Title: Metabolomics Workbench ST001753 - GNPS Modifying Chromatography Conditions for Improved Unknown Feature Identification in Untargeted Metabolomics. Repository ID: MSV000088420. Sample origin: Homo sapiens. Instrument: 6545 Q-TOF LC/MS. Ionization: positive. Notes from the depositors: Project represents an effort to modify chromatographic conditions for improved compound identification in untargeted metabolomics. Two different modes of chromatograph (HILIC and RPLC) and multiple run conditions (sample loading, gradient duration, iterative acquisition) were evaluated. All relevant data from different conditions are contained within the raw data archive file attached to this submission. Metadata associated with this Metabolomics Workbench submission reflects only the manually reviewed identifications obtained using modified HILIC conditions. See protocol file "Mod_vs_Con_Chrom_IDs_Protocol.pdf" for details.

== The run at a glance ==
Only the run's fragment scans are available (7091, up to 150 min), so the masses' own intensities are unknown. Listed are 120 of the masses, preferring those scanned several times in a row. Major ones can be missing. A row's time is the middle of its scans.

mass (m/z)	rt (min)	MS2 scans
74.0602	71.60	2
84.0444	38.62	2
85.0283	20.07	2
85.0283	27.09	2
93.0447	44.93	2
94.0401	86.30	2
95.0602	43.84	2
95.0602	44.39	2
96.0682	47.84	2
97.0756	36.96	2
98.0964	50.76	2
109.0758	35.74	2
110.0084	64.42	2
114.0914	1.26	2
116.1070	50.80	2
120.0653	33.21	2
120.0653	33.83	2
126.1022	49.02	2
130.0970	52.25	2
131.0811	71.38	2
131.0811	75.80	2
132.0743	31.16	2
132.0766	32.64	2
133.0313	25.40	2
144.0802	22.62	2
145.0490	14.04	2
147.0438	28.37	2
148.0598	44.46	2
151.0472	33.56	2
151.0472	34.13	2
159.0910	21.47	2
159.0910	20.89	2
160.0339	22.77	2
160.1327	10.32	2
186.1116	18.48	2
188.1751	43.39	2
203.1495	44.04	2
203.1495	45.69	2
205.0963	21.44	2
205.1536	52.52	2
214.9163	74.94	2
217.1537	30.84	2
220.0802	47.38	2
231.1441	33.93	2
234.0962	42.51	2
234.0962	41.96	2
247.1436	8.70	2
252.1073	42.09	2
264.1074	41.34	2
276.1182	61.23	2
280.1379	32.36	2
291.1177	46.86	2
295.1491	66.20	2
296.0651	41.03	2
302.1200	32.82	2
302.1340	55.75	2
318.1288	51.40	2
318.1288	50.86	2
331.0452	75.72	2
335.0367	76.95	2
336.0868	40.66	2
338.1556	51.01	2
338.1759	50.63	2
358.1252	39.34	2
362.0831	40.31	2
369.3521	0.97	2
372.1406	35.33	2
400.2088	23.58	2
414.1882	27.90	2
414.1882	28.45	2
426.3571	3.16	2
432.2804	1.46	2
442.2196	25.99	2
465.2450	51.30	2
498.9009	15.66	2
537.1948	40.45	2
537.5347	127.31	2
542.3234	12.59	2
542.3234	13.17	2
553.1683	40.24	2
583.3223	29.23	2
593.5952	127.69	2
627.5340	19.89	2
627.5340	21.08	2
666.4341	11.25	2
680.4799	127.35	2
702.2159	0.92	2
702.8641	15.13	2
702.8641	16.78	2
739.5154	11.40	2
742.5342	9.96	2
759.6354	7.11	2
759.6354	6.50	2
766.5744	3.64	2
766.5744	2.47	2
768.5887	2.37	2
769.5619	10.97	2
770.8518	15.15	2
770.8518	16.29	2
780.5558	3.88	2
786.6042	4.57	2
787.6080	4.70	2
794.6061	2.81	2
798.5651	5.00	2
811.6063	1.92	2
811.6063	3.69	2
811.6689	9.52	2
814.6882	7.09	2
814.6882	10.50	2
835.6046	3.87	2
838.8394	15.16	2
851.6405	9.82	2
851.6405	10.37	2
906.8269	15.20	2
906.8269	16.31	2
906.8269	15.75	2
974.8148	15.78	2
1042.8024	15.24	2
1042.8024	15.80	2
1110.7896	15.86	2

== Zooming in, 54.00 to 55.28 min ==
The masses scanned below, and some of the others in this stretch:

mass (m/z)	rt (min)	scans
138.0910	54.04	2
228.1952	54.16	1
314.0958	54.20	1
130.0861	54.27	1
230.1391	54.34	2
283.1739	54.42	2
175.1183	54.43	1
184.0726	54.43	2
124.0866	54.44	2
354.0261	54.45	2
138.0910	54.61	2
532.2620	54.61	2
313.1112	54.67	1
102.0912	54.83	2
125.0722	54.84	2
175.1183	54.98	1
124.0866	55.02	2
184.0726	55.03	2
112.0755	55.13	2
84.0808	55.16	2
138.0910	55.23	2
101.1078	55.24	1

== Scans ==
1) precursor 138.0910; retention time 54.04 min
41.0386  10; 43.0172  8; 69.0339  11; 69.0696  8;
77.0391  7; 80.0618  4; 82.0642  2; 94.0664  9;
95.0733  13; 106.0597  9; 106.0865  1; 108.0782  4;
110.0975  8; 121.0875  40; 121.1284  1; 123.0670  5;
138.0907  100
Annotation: Composition C8H12NO+; not identified further.
Assigned peaks: 138.0907 C8H12NO+ (precursor); 123.0670 C7H9NO+•; 121.0875 C8H11N+•; 110.0975 C7H12N+; 82.0642 C5H8N+; 77.0391 C6H5+; 69.0696 C5H9+; 69.0339 C4H5O+; 43.0172 C2H3O+; 41.0386 C3H5+
Candidates, with the chance of each: 17% 2,4,6-Trimethylpyridine 1-oxide, Cc1cc(C)[n+]([O-])c(C)c1 as [M+H]+; 9% 1-hydroxy-3,4,5-trimethylpyridin-1-ium, Cc1c[n+](O)cc(C)c1C as [M]+; 9% 1-hydroxy-2,3,4-trimethylpyridin-1-ium, Cc1cc[n+](O)c(C)c1C as [M]+; 8% 1-hydroxy-2,3,6-trimethylpyridin-1-ium, Cc1ccc(C)[n+](O)c1C as [M]+; 4% 2,4,5-trimethyl-1-oxidopyridin-1-ium, Cc1cc(C)[n+]([O-])cc1C as [M+H]+; 53% none of these

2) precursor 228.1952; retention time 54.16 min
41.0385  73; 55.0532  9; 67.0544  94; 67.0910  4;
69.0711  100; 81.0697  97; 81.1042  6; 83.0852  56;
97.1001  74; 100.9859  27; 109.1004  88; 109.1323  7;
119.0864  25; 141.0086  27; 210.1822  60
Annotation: Composition C13H26NO2+; not identified further.
Assigned peaks: 119.0864 C9H11+; 109.1004 C8H13+; 97.1001 C7H13+; 83.0852 C6H11+; 81.0697 C6H9+; 69.0711 C5H9+; 67.0544 C5H7+; 55.0532 C4H7+; 41.0385 C3H5+

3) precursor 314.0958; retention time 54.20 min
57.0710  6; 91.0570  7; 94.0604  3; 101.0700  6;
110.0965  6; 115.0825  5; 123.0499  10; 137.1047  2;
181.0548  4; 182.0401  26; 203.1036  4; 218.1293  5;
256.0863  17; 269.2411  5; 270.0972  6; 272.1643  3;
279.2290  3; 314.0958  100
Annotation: Fragments with one fitting formula: 110.0965 C7H12N+, 101.0700 C4H9N2O+, 57.0710 C4H9+.

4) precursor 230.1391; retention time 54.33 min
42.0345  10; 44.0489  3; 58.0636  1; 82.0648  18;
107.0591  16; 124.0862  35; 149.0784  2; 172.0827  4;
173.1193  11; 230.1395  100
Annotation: Composition C12H16N5+; not identified further. Class: Diazines.
Assigned peaks: 230.1395 C12H16N5+ (precursor); 124.0862 C6H10N3+; 107.0591 C6H7N2+; 82.0648 C5H8N+; 44.0489 C2H6N+; 42.0345 C2H4N+

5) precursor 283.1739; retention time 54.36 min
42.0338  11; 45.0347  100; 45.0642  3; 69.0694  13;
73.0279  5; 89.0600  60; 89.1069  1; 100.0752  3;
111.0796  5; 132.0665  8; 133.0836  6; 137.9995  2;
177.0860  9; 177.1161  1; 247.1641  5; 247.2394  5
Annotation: C12H26O7, seen as [M+H]+; assigned to Hexaethylene glycol, OCCOCCOCCOCCOCCOCCO. Class: Organooxygen compounds.
Assigned peaks: 111.0796 C7H11O+; 89.0600 C4H9O2+ (*CCOCCO); 73.0279 C3H5O2+; 69.0694 C5H9+; 45.0347 C2H5O+
Candidates for C12H26O7 [M+H]+, with the chance of each: 93% Hexaethylene glycol, OCCOCCOCCOCCOCCOCCO; 7% none of these

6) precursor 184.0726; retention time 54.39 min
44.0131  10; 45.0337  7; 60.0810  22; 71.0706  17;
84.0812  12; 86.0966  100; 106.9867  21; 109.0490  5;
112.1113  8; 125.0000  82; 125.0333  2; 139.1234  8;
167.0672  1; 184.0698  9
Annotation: Composition C5H15NO4P+; not identified further.
Assigned peaks: 125.0000 C2H6O4P+; 86.0966 C5H12N+; 84.0812 C5H10N+; 60.0810 C3H10N+; 45.0337 C2H5O+; 44.0131 CH2NO+

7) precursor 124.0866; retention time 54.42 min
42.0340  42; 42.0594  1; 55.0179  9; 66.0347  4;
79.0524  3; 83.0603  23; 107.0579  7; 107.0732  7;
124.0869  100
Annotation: Composition C6H10N3+; not identified further.
Assigned peaks: 124.0869 C6H10N3+ (precursor); 83.0603 C4H7N2+; 66.0347 C4H4N+; 42.0340 C2H4N+

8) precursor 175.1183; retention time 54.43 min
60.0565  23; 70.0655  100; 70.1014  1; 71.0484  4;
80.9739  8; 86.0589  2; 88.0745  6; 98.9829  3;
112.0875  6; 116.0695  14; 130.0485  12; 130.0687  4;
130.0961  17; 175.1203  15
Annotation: Neutral formula C6H14N4O2 ([M+H]+); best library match Arginine, SMILES N=C(N)NCCCC(N)C(=O)O. (Organic acids and derivatives > Carboxylic acids and derivatives).
Assigned peaks: 175.1203 C6H15N4O2+ (precursor); 130.0961 C5H12N3O+; 112.0875 C5H10N3+; 71.0484 C4H7O+; 70.0655 C4H8N+

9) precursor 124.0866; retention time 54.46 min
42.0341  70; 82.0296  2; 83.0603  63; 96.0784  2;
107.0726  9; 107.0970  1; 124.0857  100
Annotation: Composition C6H10N3+; not identified further. Class: Organonitrogen compounds.
Assigned peaks: 124.0857 C6H10N3+ (precursor); 83.0603 C4H7N2+; 42.0341 C2H4N+

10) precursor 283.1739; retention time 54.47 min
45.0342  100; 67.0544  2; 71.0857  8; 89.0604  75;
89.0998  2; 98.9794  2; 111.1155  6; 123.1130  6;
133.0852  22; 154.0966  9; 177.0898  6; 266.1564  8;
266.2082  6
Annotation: C12H26O7, seen as [M+H]+; assigned to Hexaethylene glycol, OCCOCCOCCOCCOCCOCCO. Class: Organooxygen compounds.
Assigned peaks: 133.0852 C6H13O3+ (*CCOCCOCCO); 111.1155 C8H15+; 89.0604 C4H9O2+ (*CCOCCO); 71.0857 C5H11+; 45.0342 C2H5O+
Candidates for C12H26O7 [M+H]+, with the chance of each: 94% Hexaethylene glycol, OCCOCCOCCOCCOCCOCCO; 6% none of these

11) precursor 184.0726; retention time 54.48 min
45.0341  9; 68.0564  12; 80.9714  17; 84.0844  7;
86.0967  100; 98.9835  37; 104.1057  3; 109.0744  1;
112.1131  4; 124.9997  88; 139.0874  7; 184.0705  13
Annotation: C5H15NO4P, seen as [M]+; assigned to Phosphocholine, C[N+](C)(C)CCOP(=O)([O-])O.
Assigned peaks: 124.9997 C2H6O4P+; 98.9835 H4O4P+; 86.0967 C5H12N+; 45.0341 C2H5O+
Candidates for C5H14NO4P [M]+, with the chance of each: 93% Phosphocholine, C[N+](C)(C)CCOP(=O)([O-])O; 7% none of these

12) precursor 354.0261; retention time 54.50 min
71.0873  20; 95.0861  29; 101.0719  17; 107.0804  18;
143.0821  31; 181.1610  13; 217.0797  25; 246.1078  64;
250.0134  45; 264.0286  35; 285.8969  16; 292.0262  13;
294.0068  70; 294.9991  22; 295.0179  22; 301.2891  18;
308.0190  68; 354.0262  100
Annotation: Mass differences fit CH2O2 to 308.0190, C2H4O2 to 294.0068. Fragments with one fitting formula: 107.0804 C3H11N2O2+, 101.0719 C4H9N2O+, 95.0861 C7H11+.

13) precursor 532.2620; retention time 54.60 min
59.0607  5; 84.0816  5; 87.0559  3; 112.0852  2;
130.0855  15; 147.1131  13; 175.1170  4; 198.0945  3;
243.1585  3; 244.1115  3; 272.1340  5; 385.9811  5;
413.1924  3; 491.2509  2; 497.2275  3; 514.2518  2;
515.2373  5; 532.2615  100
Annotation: Tentative composition C25H39N3NaO8+.
Assigned peaks: 532.2615 C25H39N3NaO8+ (precursor); 515.2373 C25H36N2NaO8+; 514.2518 C25H37N3NaO7+; 491.2509 C24H38NNaO8+•; 272.1340 C9H22NO8+; 244.1115 C18H14N+; 243.1585 C13H23O4+; 130.0855 C6H12NO2+; 112.0852 C3H11N3Na+; 87.0559 C3H7N2O+; 84.0816 C5H10N+; 59.0607 C2H7N2+

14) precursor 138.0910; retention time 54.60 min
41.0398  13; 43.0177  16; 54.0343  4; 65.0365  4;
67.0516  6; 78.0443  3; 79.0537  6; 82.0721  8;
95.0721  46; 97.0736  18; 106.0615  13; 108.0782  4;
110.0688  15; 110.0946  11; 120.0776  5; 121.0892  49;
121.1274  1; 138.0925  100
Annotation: Likely formula C8H11NO ([M+H]+, ion C8H12NO+).
Assigned peaks: 138.0925 C8H12NO+ (precursor); 121.0892 C8H11N+•; 79.0537 C6H7+; 54.0343 C3H4N+; 43.0177 C2H3O+

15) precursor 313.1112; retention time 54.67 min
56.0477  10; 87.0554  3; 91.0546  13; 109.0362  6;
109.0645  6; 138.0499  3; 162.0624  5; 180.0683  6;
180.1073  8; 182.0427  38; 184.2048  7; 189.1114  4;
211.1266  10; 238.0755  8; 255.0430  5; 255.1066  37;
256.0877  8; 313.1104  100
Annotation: Fragments with one fitting formula: 91.0546 C7H7+, 87.0554 C3H7N2O+. Often a marker: 91.0546 (benzyl or tropylium); isomers are possible.

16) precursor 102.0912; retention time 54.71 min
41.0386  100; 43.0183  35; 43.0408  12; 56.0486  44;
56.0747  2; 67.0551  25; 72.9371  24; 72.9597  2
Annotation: Composition C5H12NO+; not identified further.
Assigned peaks: 67.0551 C5H7+; 56.0486 C3H6N+; 43.0183 C2H3O+; 41.0386 C3H5+

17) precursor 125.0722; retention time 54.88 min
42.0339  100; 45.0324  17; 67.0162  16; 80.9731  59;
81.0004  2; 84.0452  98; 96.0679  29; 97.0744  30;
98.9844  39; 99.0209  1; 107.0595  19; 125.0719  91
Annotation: Composition C6H9N2O+; not identified further.
Assigned peaks: 125.0719 C6H9N2O+ (precursor); 107.0595 C6H7N2+; 84.0452 C4H6NO+; 45.0324 C2H5O+; 42.0339 C2H4N+

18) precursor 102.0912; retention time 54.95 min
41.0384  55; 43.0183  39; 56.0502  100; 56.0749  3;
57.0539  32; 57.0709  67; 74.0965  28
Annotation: Composition C5H12NO+; not identified further.
Assigned peaks: 74.0965 C4H12N+; 57.0709 C4H9+; 56.0502 C3H6N+; 43.0183 C2H3O+; 41.0384 C3H5+

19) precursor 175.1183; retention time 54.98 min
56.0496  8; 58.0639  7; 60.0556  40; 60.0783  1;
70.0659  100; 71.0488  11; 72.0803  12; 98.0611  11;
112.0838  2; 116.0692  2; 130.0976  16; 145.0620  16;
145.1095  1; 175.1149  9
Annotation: Arginine, C6H14N4O2, [M+H]+, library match (level 2). SMILES N=C(N)NCCCC(N)C(=O)O. Belongs to Carboxylic acids and derivatives.
Assigned peaks: 130.0976 C5H12N3O+; 72.0803 C4H10N+; 71.0488 C4H7O+; 70.0659 C4H8N+

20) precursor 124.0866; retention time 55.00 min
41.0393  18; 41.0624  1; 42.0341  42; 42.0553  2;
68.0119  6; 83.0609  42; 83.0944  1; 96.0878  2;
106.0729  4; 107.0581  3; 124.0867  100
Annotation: Composition C6H10N3+; not identified further.
Assigned peaks: 124.0867 C6H10N3+ (precursor); 83.0609 C4H7N2+; 42.0341 C2H4N+; 41.0393 C3H5+

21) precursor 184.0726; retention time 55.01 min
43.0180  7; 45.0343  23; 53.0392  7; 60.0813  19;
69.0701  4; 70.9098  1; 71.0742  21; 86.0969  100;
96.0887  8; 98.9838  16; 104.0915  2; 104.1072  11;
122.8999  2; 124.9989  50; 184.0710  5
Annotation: Composition C5H15NO4P+; not identified further.
Assigned peaks: 124.9989 C2H6O4P+; 104.1072 C5H14NO+; 98.9838 H4O4P+; 86.0969 C5H12N+; 69.0701 C5H9+; 60.0813 C3H10N+; 53.0392 C4H5+; 45.0343 C2H5O+; 43.0180 C2H3O+

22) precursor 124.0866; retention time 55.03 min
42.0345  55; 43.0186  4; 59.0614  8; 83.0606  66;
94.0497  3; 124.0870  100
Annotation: Composition C6H10N3+; not identified further. Class: Organonitrogen compounds.
Assigned peaks: 124.0870 C6H10N3+ (precursor); 83.0606 C4H7N2+; 59.0614 C2H7N2+; 42.0345 C2H4N+

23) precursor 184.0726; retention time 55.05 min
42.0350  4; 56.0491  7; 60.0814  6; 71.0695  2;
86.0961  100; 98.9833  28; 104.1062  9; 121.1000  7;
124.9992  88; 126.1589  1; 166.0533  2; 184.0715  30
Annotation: Composition C5H15NO4P+; not identified further.
Assigned peaks: 184.0715 C5H15NO4P+ (precursor); 124.9992 C2H6O4P+; 104.1062 C5H14NO+; 98.9833 H4O4P+; 86.0961 C5H12N+; 60.0814 C3H10N+; 56.0491 C3H6N+; 42.0350 C2H4N+

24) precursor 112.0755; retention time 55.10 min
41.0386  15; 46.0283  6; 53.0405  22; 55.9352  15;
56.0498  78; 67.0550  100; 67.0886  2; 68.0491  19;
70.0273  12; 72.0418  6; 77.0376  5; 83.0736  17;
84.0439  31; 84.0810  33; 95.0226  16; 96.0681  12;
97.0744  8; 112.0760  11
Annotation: Likely formula C6H9NO ([M+H]+, ion C6H10NO+).
Assigned peaks: 112.0760 C6H10NO+ (precursor); 84.0810 C5H10N+; 84.0439 C4H6NO+; 77.0376 C6H5+; 68.0491 C4H6N+; 67.0550 C5H7+; 56.0498 C3H6N+; 46.0283 CH4NO+; 41.0386 C3H5+
Candidates for C6H9NO [M+H]+, with the chance of each: 32% 2,3,4,5-tetrahydropyridine-6-carbaldehyde, O=CC1=NCCCC1; 8% 1,2,3,4-tetrahydropyridine-5-carbaldehyde, O=CC1=CNCCC1; 60% none of these

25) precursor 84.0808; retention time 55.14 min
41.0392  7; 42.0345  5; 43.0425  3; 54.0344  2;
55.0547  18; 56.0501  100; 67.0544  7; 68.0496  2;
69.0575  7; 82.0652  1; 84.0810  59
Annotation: Composition C5H10N+; not identified further.
Assigned peaks: 84.0810 C5H10N+ (precursor); 67.0544 C5H7+; 56.0501 C3H6N+; 55.0547 C4H7+; 42.0345 C2H4N+; 41.0392 C3H5+

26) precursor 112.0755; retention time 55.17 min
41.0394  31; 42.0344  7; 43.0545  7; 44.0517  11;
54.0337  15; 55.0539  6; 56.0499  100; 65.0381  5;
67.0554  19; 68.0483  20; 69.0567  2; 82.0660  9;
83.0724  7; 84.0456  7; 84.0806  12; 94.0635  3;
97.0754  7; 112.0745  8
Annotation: Likely formula C6H9NO ([M+H]+, ion C6H10NO+).
Assigned peaks: 112.0745 C6H10NO+ (precursor); 84.0806 C5H10N+; 84.0456 C4H6NO+; 82.0660 C5H8N+; 68.0483 C4H6N+; 67.0554 C5H7+; 65.0381 C5H5+; 56.0499 C3H6N+; 55.0539 C4H7+; 54.0337 C3H4N+; 43.0545 C3H7+; 42.0344 C2H4N+; 41.0394 C3H5+
Candidates for C6H9NO [M+H]+, with the chance of each: 32% 2,3,4,5-tetrahydropyridine-6-carbaldehyde, O=CC1=NCCCC1; 8% 1,2,3,4-tetrahydropyridine-5-carbaldehyde, O=CC1=CNCCC1; 60% none of these

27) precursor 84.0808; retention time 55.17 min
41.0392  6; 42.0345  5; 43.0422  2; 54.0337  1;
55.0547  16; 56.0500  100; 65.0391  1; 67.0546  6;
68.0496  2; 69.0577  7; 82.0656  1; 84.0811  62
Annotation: Likely formula C5H9N ([M+H]+, ion C5H10N+).
Assigned peaks: 84.0811 C5H10N+ (precursor); 67.0546 C5H7+; 56.0500 C3H6N+; 55.0547 C4H7+; 42.0345 C2H4N+; 41.0392 C3H5+

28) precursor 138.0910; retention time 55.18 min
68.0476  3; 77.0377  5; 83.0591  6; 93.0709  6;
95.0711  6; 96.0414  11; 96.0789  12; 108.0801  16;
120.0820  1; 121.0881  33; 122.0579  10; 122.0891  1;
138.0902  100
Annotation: Likely formula C8H11NO ([M+H]+, ion C8H12NO+).
Assigned peaks: 138.0902 C8H12NO+ (precursor); 121.0881 C8H11N+•; 108.0801 C7H10N+; 93.0709 C7H9+; 77.0377 C6H5+

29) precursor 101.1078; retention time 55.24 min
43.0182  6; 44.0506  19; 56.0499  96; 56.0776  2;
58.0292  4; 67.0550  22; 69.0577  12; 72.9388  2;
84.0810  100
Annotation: Likely formula C5H12N2 ([M+H]+, ion C5H13N2+).
Assigned peaks: 84.0810 C5H10N+; 56.0499 C3H6N+; 44.0506 C2H6N+
Candidates for C5H12N2 [M+H]+, with the chance of each: 16% piperidin-3-amine, NC1CCCNC1; 12% piperidin-4-amine, NC1CCNCC1; 11% NCC1CCCN1; 61% none of these

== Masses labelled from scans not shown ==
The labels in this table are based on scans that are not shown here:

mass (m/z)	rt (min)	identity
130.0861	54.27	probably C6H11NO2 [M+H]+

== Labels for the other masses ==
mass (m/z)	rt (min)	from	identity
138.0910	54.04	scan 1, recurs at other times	C8H12NO+ (perhaps background, or a peak's tail)
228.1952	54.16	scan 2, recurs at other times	C13H26NO2+ (perhaps background, or a peak's tail)
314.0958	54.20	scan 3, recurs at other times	unlabelled (perhaps background, or a peak's tail)
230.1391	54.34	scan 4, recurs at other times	C12H16N5+ (perhaps background, or a peak's tail)
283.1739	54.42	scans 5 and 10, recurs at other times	Hexaethylene glycol, C12H26O7 [M+H]+, usually a lab contaminant (perhaps background, or a peak's tail)
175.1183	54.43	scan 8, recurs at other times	putatively Arginine, C6H14N4O2 [M+H]+ (perhaps background, or a peak's tail)
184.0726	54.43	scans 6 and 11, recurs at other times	Phosphocholine, C5H15NO4P [M]+ (perhaps background, or a peak's tail)
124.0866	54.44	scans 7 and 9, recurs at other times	C6H10N3+ (perhaps background, or a peak's tail)
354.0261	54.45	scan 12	unlabelled
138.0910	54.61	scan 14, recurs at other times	probably C8H11NO [M+H]+ (perhaps background, or a peak's tail)
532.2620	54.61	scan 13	tentatively C25H39N3NaO8+
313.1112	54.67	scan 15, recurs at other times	unlabelled (perhaps background, or a peak's tail)
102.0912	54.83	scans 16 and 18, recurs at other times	C5H12NO+ (perhaps background, or a peak's tail)
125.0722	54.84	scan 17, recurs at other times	C6H9N2O+ (perhaps background, or a peak's tail)
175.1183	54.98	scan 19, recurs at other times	putatively Arginine, C6H14N4O2 [M+H]+ (perhaps background, or a peak's tail)
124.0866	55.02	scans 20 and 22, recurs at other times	C6H10N3+ (perhaps background, or a peak's tail)
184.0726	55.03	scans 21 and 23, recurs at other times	C5H15NO4P+ (perhaps background, or a peak's tail)
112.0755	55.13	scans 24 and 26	probably C6H9NO [M+H]+
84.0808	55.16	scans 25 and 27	probably C5H9N [M+H]+
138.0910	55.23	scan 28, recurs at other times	probably C8H11NO [M+H]+ (perhaps background, or a peak's tail)
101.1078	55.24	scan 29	probably C5H12N2 [M+H]+